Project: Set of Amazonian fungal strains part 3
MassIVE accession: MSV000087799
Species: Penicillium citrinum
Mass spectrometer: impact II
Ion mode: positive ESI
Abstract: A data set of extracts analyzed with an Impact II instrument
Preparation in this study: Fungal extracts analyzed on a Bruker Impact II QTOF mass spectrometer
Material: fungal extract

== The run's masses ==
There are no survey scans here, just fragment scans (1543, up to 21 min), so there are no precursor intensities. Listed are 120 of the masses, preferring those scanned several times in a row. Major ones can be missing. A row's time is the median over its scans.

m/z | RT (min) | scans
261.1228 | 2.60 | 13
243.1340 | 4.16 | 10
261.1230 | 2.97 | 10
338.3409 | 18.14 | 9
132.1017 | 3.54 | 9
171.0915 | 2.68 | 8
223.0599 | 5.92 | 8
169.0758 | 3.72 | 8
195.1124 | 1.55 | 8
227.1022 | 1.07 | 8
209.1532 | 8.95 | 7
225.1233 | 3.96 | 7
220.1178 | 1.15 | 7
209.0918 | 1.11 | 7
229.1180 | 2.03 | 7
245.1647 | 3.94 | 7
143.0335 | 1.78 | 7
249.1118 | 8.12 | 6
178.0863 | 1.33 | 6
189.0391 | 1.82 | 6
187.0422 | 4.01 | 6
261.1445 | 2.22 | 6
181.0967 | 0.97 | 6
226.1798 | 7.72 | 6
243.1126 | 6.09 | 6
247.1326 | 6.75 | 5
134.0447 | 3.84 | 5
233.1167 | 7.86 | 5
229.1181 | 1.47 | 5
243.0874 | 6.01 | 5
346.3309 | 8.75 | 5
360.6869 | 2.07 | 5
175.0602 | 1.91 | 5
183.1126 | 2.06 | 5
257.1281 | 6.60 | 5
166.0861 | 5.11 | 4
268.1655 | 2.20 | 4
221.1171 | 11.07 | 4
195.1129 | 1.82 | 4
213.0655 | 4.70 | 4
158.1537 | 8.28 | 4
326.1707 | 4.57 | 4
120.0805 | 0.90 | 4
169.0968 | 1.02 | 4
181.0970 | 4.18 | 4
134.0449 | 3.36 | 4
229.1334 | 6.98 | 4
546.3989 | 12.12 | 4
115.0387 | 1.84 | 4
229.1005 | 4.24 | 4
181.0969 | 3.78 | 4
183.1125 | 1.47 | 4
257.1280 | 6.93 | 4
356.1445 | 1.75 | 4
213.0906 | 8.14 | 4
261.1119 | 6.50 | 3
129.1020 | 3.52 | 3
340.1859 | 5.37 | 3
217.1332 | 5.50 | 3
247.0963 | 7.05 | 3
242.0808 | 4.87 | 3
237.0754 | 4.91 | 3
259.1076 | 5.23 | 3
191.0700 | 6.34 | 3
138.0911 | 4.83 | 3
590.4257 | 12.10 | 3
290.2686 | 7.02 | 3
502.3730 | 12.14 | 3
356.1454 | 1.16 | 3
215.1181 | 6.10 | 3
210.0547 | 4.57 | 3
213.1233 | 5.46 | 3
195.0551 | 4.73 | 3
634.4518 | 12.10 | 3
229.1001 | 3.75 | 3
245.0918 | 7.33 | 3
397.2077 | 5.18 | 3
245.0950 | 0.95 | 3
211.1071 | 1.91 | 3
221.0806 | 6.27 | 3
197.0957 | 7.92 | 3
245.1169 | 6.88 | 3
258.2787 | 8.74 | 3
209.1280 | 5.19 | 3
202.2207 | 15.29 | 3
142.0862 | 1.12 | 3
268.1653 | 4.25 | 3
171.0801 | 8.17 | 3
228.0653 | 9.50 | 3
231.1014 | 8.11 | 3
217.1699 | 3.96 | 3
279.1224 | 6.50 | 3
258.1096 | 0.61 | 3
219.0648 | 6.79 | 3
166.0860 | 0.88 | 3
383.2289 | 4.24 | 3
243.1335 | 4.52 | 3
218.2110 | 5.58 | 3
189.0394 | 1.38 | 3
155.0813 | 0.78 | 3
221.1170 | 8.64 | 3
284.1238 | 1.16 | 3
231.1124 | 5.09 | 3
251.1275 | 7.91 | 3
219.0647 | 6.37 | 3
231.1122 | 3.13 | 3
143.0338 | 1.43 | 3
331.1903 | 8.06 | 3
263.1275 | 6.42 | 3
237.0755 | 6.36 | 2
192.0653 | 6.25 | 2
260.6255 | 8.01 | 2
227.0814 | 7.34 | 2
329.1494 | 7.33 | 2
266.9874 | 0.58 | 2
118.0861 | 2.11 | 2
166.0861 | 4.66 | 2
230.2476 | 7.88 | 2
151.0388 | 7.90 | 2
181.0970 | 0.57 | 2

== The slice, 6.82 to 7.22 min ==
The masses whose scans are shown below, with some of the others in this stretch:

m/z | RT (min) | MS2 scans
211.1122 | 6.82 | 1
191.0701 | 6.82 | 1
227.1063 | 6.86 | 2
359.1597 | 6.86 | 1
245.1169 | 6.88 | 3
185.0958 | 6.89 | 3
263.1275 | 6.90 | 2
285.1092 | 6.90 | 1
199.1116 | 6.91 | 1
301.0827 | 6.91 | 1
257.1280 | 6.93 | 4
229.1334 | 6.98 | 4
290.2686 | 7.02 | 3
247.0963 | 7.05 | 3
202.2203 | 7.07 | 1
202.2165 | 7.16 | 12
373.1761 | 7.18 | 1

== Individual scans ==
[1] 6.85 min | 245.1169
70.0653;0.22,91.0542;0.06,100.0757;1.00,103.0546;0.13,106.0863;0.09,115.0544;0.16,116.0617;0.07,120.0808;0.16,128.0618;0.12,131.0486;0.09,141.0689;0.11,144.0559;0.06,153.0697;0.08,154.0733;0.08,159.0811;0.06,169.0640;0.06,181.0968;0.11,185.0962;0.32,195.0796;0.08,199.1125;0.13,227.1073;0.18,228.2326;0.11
Precursor loses H2O to 227.1073, CH2O2 to 199.1125, C2H4O2 to 185.0962. Fragments with one fitting formula: 120.0808 C8H10N+, 115.0544 C9H7+, 106.0863 C4H12NO2+, 103.0546 C8H7+, 91.0542 C7H7+, 70.0653 C4H8N+.

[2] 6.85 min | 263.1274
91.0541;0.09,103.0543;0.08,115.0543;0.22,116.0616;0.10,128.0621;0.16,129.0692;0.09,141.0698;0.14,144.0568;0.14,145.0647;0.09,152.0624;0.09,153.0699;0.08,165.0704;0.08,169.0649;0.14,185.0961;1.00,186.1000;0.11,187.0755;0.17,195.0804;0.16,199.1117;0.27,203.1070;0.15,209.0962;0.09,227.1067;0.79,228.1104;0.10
[M+H]+ of C15H18O4; a weak lead is 8-methoxy-3-(4-oxopentyl) isochroman-1-one, COc1cccc2c1C(=O)OC(CCCC(C)=O)C2 or something close to it. (p = 0.50).
Ranked candidates for C15H18O4 [M+H]+:
32% 8-methoxy-3-(4-oxopentyl) isochroman-1-one, COc1cccc2c1C(=O)OC(CCCC(C)=O)C2
68% not listed
Assigned peaks:
227.1067: C15H15O2+
209.0962: C15H13O+
203.1070: C13H15O2+
199.1117: C14H15O+
195.0804: C14H11O+
187.0755: C12H11O2+
185.0961: C13H13O+
169.0649: C12H9O+
165.0704: C13H9+
153.0699: C12H9+
145.0647: C10H9O+
144.0568: C10H8O+•
141.0698: C11H9+
129.0692: C10H9+
128.0621: C10H8+•
115.0543: C9H7+
103.0543: C8H7+
91.0541: C7H7+

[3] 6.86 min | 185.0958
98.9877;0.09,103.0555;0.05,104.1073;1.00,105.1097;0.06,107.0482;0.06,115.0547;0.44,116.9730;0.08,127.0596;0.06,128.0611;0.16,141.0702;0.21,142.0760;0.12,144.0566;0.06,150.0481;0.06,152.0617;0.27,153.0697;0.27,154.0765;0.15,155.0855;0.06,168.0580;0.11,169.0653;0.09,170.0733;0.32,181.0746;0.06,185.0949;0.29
Ion C13H13O+, likely [M+H]+ of C13H12O; structure open. (p = 0.82).
Assigned peaks:
185.0949: C13H13O+ (precursor)
170.0733: C12H10O+•
169.0653: C12H9O+
155.0855: C12H11+
153.0697: C12H9+
152.0617: C12H8+•
141.0702: C11H9+
128.0611: C10H8+•
115.0547: C9H7+
107.0482: C7H7O+

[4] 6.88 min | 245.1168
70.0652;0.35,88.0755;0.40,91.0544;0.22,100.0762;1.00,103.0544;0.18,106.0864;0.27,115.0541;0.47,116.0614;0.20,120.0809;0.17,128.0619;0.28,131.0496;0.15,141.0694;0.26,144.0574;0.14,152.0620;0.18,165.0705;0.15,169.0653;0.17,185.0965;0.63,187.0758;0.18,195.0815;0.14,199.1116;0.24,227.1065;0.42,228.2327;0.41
Comes out with scan 2, and the two masses fit one molecule, C15H18O4, as [M+H]+ there and [M+H-H2O]+ here. From this scan alone: Precursor loses H2O to 227.1065, CH2O2 to 199.1116, C2H4O2 to 185.0965. Fragments with one fitting formula: 141.0694 C11H9+, 120.0809 C8H10N+, 115.0541 C9H7+, 106.0864 C4H12NO2+, 103.0544 C8H7+, 100.0762 C5H10NO+, 91.0544 C7H7+, 88.0755 C4H10NO+, 70.0652 C4H8N+.

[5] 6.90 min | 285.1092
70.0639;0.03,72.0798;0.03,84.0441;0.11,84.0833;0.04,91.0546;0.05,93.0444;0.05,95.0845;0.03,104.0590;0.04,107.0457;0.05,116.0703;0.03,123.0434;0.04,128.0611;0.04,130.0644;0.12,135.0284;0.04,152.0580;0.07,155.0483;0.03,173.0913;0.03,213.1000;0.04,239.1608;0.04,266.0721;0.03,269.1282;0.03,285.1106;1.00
Appears at about the same time as scan 2, and together they fit one molecule, C15H18O4, as [M+H]+ there and [M+Na]+ here. Going by this scan only: Fragments with one fitting formula: 116.0703 C5H10NO2+, 93.0444 C5H5N2+, 91.0546 C7H7+, 84.0441 C4H6NO+, 72.0798 C4H10N+. Candidate ion formulas, none certain: C13H13N6O2+ 0.16.

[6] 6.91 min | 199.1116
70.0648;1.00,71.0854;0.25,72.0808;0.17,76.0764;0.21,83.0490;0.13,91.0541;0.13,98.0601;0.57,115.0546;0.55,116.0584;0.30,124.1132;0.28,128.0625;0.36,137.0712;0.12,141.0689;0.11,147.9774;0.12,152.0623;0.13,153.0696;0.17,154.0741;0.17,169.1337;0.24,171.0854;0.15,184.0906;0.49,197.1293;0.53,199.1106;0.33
Precursor loses C2H6O to 153.0696. Fragments with one fitting formula: 124.1132 C8H14N+, 115.0546 C9H7+, 91.0541 C7H7+, 76.0764 C3H10NO+.

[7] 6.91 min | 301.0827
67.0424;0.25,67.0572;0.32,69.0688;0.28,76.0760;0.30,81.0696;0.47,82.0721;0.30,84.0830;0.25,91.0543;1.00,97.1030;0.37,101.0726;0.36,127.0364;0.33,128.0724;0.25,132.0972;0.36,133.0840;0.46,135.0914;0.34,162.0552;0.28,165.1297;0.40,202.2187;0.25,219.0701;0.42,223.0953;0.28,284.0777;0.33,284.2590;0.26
Appears at about the same time as scan 2, and the two masses fit one molecule, C15H18O4, as [M+H]+ there and [M+K]+ here. Going by this scan only: Fragments with one fitting formula: 135.0914 C8H11N2+, 91.0543 C7H7+, 81.0696 C6H9+, 76.0760 C3H10NO+.

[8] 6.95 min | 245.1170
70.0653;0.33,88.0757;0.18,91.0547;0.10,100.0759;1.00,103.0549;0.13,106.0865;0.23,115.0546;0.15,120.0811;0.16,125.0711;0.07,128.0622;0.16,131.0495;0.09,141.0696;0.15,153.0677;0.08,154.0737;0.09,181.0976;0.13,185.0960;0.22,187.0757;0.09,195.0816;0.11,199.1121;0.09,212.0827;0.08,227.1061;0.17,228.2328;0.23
Comes out with scan 2, and the two masses fit one molecule, C15H18O4, as [M+H]+ there and [M+H-H2O]+ here. Going by this scan only: Precursor loses H2O to 227.1061, C2H4O2 to 185.0960. Fragments with one fitting formula: 141.0696 C11H9+, 120.0811 C8H10N+, 115.0546 C9H7+, 106.0865 C4H12NO2+, 103.0549 C8H7+, 91.0547 C7H7+, 88.0757 C4H10NO+, 70.0653 C4H8N+.

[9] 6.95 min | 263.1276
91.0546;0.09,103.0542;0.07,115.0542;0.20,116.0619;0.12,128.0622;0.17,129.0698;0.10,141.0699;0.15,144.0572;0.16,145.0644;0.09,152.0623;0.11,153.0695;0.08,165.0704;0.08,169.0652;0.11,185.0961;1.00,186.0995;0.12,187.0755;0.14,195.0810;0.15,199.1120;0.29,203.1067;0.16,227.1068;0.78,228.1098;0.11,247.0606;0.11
[M+H]+ of C15H18O4; a weak lead is 8-methoxy-3-(4-oxopentyl) isochroman-1-one, COc1cccc2c1C(=O)OC(CCCC(C)=O)C2 or something close to it. (p = 0.50).
Ranked candidates for C15H18O4 [M+H]+:
32% 8-methoxy-3-(4-oxopentyl) isochroman-1-one, COc1cccc2c1C(=O)OC(CCCC(C)=O)C2
68% not listed
Assigned peaks:
227.1068: C15H15O2+
203.1067: C13H15O2+
199.1120: C14H15O+
195.0810: C14H11O+
187.0755: C12H11O2+
185.0961: C13H13O+
169.0652: C12H9O+
165.0704: C13H9+
153.0695: C12H9+
152.0623: C12H8+•
145.0644: C10H9O+
144.0572: C10H8O+•
141.0699: C11H9+
129.0698: C10H9+
128.0622: C10H8+•
116.0619: C9H8+•
115.0542: C9H7+
103.0542: C8H7+
91.0546: C7H7+

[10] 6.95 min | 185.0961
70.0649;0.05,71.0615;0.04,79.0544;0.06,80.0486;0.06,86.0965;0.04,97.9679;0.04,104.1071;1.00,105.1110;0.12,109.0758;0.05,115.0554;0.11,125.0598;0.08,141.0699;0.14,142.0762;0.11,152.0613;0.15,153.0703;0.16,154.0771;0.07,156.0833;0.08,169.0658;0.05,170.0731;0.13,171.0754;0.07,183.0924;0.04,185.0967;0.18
Tentative composition C13H13O+. Some main peaks are unassigned, so the spectrum may be mixed.

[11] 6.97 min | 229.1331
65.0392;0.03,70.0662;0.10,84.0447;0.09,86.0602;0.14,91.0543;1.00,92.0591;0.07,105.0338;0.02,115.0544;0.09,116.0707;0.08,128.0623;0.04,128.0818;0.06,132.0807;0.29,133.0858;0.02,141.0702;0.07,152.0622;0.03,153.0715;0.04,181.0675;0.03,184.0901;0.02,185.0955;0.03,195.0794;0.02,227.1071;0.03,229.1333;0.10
Ion formula C14H17N2O+; adduct and structure open. (p = 0.92).
Assigned peaks:
229.1333: C14H17N2O+ (precursor)
141.0702: C11H9+
132.0807: C9H10N+
115.0544: C9H7+
91.0543: C7H7+
86.0602: C4H8NO+
84.0447: C4H6NO+
70.0662: C4H8N+

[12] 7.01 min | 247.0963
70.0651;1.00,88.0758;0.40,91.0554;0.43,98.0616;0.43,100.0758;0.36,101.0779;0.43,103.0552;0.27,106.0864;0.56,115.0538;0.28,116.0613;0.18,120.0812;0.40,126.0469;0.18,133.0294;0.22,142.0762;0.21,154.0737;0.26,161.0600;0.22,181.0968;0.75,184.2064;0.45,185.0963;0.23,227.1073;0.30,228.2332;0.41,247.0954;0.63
Precursor loses C5H8O4 to 115.0538. Fragments with one fitting formula: 115.0538 C9H7+, 106.0864 C4H12NO2+, 103.0552 C8H7+, 88.0758 C4H10NO+, 70.0651 C4H8N+.

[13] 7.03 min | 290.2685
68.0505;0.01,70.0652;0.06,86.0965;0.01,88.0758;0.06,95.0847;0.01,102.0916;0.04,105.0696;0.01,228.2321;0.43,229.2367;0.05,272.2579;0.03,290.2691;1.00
[M+H]+ of C16H35NO3; a weak lead is 2-[decyl-[2-(2-hydroxyethoxy)ethyl]amino]ethanol, CCCCCCCCCCN(CCO)CCOCCO or something close to it. (p = 0.66).
Assigned peaks:
290.2691: C16H36NO3+ (precursor)
272.2579: C16H34NO2+
228.2321: C14H30NO+
102.0916: C5H12NO+
88.0758: C4H10NO+
70.0652: C4H8N+

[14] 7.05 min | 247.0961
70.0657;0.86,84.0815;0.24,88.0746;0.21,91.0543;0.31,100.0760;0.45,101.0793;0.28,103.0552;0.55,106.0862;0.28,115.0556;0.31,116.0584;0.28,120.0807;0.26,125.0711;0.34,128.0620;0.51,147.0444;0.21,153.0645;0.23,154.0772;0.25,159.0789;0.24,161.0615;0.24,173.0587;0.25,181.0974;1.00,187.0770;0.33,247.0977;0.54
Precursor loses C5H8O4 to 115.0556. Fragments with one fitting formula: 106.0862 C4H12NO2+, 103.0552 C8H7+, 100.0760 C5H10NO+, 91.0543 C7H7+, 84.0815 C5H10N+, 70.0657 C4H8N+.

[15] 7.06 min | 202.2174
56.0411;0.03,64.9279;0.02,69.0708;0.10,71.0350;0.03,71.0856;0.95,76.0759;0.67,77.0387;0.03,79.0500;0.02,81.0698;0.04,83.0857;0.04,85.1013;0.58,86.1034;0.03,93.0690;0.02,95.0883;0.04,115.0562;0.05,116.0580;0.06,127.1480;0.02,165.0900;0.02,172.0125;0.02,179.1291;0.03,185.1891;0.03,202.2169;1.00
Ion C12H28NO+, likely [M+H]+ of C12H27NO; structure open. (p = 0.86).
Assigned peaks:
202.2169: C12H28NO+ (precursor)
85.1013: C6H13+
76.0759: C3H10NO+
71.0856: C5H11+
69.0708: C5H9+

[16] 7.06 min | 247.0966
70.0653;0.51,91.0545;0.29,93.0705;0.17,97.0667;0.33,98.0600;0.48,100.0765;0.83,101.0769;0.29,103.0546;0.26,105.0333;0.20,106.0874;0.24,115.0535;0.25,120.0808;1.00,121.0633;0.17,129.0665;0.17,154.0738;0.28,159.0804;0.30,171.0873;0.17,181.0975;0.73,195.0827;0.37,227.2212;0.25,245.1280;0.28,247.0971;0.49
Fragments with one fitting formula: 171.0873 C6H11N4O2+, 103.0546 C8H7+, 100.0765 C5H10NO+, 93.0705 C7H9+, 91.0545 C7H7+, 70.0653 C4H8N+.

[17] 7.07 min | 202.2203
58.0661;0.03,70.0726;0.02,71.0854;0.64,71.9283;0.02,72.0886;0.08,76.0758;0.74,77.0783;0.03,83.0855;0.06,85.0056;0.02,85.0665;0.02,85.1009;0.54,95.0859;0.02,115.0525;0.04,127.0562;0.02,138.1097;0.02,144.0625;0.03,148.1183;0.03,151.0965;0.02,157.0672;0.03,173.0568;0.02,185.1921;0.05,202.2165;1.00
Not annotated.

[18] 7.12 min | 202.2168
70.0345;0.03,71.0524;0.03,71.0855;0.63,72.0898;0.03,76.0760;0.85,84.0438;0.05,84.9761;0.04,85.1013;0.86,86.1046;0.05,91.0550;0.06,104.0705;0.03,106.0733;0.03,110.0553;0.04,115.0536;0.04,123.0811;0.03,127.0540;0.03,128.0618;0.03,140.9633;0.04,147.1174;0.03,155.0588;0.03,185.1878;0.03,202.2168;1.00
Ion C12H28NO+, likely [M+H]+ of C12H27NO; structure open. (p = 0.85).
Assigned peaks:
202.2168: C12H28NO+ (precursor)
85.1013: C6H13+
76.0760: C3H10NO+
71.0855: C5H11+

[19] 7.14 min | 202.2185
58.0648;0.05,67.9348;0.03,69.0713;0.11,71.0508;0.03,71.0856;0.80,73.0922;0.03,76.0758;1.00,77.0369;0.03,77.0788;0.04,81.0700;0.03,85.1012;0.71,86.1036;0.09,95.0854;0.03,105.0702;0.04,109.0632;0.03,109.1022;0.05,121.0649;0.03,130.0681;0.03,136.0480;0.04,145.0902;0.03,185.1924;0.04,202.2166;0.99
Ion C12H28NO+, likely [M+H]+ of C12H27NO; structure open. (p = 0.84).
Assigned peaks:
202.2166: C12H28NO+ (precursor)
109.1022: C8H13+
85.1012: C6H13+
76.0758: C3H10NO+
71.0856: C5H11+
58.0648: C3H8N+

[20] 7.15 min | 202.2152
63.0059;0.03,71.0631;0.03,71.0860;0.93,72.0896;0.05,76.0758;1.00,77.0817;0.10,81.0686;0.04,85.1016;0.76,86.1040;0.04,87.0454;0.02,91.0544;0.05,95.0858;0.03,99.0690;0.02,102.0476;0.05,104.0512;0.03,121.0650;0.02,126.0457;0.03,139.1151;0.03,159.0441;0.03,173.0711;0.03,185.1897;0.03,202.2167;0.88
Ion C12H28NO+, likely [M+H]+ of C12H27NO; structure open. (p = 0.86).
Assigned peaks:
202.2167: C12H28NO+ (precursor)
85.1016: C6H13+
76.0758: C3H10NO+
71.0860: C5H11+

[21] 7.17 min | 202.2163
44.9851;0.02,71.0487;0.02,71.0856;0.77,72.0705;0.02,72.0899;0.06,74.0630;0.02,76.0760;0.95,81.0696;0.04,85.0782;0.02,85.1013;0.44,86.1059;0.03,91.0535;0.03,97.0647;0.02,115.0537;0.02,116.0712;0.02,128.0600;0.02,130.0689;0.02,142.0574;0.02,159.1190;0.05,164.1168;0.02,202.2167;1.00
Ion C12H28NO+, likely [M+H]+ of C12H27NO; structure open. (p = 0.86).
Assigned peaks:
202.2167: C12H28NO+ (precursor)
85.1013: C6H13+
81.0696: C6H9+
76.0760: C3H10NO+
71.0856: C5H11+

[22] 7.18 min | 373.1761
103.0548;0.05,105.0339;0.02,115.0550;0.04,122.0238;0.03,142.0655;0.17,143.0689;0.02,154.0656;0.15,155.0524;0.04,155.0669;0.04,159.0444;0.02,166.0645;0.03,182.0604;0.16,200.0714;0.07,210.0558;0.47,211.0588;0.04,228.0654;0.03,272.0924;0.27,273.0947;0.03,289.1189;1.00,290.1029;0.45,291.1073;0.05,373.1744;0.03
Ion C20H25N2O5+, likely [M+H]+ of C20H24N2O5; structure open. (p = 0.92). Class: Pyridines and derivatives.
Ranked candidates for C20H24N2O5 [M+H]+:
8% CC(C)CC(=O)NCCn1cc(C(=O)O)c(=O)cc1C(O)c1ccccc1
8% Penipyridone F, CC(C)CC(=O)NC(=O)c1cn(CCO)c(C(O)c2ccccc2)cc1=O
6% CC(C)CC(=O)OC(c1ccccc1)c1cc(=O)c(C(N)=O)cn1CCO
78% not listed
Assigned peaks:
373.1744: C20H25N2O5+ (precursor)
290.1029: C15H16NO5+
289.1189: C15H17N2O4+
272.0924: C15H14NO4+
210.0558: C13H8NO2+
200.0714: C12H10NO2+
182.0604: C12H8NO+
154.0656: C11H8N+
142.0655: C10H8N+
103.0548: C8H7+

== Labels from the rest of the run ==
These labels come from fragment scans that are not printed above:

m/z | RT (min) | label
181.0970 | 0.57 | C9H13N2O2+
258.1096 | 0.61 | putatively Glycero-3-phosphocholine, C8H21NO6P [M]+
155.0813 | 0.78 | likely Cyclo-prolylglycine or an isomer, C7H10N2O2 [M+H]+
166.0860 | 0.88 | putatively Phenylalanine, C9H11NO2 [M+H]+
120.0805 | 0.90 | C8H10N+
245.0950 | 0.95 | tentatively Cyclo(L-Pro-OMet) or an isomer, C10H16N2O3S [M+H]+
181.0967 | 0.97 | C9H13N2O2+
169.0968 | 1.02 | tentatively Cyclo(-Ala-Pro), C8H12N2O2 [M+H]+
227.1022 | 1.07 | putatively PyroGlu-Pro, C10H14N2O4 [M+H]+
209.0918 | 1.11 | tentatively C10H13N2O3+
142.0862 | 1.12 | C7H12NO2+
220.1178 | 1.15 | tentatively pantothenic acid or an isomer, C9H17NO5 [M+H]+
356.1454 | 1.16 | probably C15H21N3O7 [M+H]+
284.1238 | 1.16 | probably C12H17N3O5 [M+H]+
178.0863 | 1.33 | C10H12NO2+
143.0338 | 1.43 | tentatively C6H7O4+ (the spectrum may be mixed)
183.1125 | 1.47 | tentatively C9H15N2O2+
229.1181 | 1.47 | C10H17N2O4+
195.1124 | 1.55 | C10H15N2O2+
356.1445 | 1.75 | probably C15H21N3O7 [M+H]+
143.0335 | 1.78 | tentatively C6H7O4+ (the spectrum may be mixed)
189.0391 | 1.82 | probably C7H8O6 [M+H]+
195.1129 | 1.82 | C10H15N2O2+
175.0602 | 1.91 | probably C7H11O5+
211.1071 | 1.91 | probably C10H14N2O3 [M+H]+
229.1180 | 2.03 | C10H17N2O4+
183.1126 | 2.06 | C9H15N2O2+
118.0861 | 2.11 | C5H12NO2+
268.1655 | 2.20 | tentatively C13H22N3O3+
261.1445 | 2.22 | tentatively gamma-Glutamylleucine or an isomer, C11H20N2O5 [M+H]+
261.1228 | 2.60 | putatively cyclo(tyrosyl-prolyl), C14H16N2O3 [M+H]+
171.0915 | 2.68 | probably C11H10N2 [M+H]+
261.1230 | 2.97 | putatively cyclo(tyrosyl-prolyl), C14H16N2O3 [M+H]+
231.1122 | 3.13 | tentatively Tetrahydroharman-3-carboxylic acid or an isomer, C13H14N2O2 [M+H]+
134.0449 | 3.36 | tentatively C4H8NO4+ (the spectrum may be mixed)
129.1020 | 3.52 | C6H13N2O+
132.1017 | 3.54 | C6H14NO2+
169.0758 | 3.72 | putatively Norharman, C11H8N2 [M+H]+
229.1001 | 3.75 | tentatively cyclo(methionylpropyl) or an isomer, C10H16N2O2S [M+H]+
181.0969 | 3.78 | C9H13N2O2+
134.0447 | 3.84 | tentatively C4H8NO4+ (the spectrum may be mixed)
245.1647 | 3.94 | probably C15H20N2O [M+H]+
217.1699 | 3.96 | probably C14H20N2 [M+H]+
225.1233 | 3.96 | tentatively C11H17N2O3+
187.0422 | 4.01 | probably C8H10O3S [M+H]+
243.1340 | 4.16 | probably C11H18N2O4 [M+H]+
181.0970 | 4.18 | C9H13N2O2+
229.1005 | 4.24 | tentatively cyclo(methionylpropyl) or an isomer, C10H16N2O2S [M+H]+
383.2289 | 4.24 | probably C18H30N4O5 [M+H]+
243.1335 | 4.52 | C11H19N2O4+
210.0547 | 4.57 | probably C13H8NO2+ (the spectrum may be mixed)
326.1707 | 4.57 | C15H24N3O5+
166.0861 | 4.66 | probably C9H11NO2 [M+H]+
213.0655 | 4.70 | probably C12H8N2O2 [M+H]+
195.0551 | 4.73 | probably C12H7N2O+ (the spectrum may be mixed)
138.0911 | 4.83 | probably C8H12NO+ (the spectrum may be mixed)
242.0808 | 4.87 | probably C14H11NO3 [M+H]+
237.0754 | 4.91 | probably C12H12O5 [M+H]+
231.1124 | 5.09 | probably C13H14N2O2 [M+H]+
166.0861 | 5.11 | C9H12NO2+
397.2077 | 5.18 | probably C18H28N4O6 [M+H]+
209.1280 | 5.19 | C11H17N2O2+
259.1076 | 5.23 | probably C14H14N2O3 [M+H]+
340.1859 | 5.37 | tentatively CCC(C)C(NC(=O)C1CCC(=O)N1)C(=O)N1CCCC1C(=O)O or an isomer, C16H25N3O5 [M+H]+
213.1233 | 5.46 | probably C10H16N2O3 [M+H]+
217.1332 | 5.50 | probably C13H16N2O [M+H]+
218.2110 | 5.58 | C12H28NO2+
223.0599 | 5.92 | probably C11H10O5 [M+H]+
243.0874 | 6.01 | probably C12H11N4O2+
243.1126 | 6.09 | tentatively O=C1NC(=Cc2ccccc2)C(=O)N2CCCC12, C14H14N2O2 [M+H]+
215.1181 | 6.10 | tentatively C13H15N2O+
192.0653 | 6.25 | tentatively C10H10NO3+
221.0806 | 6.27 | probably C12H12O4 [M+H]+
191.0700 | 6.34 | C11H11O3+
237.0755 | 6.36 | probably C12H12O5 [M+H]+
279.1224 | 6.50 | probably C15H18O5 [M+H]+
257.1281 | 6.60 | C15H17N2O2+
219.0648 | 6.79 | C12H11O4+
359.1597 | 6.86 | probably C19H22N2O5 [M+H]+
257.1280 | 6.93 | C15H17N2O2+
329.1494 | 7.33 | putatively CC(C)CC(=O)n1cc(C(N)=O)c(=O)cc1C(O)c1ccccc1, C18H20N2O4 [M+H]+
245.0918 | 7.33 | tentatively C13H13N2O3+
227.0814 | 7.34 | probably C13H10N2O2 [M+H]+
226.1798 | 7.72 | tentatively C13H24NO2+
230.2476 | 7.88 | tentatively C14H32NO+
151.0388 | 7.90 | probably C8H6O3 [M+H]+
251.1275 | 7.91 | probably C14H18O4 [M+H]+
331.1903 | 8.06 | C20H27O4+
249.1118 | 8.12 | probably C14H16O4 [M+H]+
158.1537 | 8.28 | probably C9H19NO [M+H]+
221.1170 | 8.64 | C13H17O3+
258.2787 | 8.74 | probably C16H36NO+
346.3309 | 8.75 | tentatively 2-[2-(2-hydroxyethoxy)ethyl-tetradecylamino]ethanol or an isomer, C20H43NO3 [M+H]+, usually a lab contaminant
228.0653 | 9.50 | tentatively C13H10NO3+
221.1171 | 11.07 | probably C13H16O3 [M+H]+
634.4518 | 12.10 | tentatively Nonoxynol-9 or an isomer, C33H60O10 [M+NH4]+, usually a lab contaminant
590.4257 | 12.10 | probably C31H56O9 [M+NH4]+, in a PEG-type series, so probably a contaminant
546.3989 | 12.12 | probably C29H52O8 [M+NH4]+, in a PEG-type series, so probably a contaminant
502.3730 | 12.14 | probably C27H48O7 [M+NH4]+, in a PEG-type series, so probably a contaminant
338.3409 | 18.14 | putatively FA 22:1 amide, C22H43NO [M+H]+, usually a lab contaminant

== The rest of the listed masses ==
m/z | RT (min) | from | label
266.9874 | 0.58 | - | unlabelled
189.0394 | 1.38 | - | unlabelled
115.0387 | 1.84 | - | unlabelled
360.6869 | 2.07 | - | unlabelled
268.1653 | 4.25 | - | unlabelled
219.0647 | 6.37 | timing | probably [M+H-H2O]+ of the molecule that gives 237.0755 (C12H12O5)
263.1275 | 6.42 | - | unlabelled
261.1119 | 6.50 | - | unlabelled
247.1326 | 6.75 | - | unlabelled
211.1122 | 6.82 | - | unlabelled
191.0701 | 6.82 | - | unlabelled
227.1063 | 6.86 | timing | probably [M+H-2H2O]+ of the molecule that gives 263.1275 (tentatively 8-methoxy-3-(4-oxopentyl) isochroman-1-one or an isomer)
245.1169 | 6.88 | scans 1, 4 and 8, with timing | probably [M+H-H2O]+ of the molecule that gives 263.1275 (tentatively 8-methoxy-3-(4-oxopentyl) isochroman-1-one or an isomer)
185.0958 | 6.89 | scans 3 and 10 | probably C13H12O [M+H]+
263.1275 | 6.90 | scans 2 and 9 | tentatively 8-methoxy-3-(4-oxopentyl) isochroman-1-one or an isomer, C15H18O4 [M+H]+
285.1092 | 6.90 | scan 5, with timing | probably [M+Na]+ of the molecule that gives 263.1275 (tentatively 8-methoxy-3-(4-oxopentyl) isochroman-1-one or an isomer)
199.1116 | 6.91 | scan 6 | unlabelled
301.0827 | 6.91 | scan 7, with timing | probably [M+K]+ of the molecule that gives 263.1275 (tentatively 8-methoxy-3-(4-oxopentyl) isochroman-1-one or an isomer)
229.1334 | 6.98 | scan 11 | C14H17N2O+
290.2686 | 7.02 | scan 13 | tentatively 2-[decyl-[2-(2-hydroxyethoxy)ethyl]amino]ethanol or an isomer, C16H35NO3 [M+H]+, usually a lab contaminant
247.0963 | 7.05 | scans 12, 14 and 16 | unlabelled
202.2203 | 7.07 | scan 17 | unlabelled
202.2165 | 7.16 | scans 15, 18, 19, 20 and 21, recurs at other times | probably C12H27NO [M+H]+ (perhaps background, or a peak's tail)
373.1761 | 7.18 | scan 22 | probably C20H24N2O5 [M+H]+
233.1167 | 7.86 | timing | probably [M+H-H2O]+ of the molecule that gives 251.1275 (C14H18O4)
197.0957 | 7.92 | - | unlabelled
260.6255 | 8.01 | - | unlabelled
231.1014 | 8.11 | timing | probably [M+H-H2O]+ of the molecule that gives 249.1118 (C14H16O4)
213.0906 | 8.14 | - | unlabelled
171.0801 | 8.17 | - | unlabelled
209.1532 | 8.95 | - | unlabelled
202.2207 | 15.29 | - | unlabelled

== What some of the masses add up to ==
- At 6.36 min, 2 masses probably come from one molecule, C12H12O5: 237.0755 [M+H]+ and 219.0647 [M+H-H2O]+.
- At 6.90 min, 5 masses probably come from one molecule, tentatively 8-methoxy-3-(4-oxopentyl) isochroman-1-one or an isomer (C15H18O4): 263.1275 [M+H]+, 285.1092 [M+Na]+, 301.0827 [M+K]+, 245.1169 [M+H-H2O]+ and 227.1063 [M+H-2H2O]+.
- At 7.91 min, 2 masses probably come from one molecule, C14H18O4: 251.1275 [M+H]+ and 233.1167 [M+H-H2O]+.
- At 8.12 min, 2 masses probably come from one molecule, C14H16O4: 249.1118 [M+H]+ and 231.1014 [M+H-H2O]+.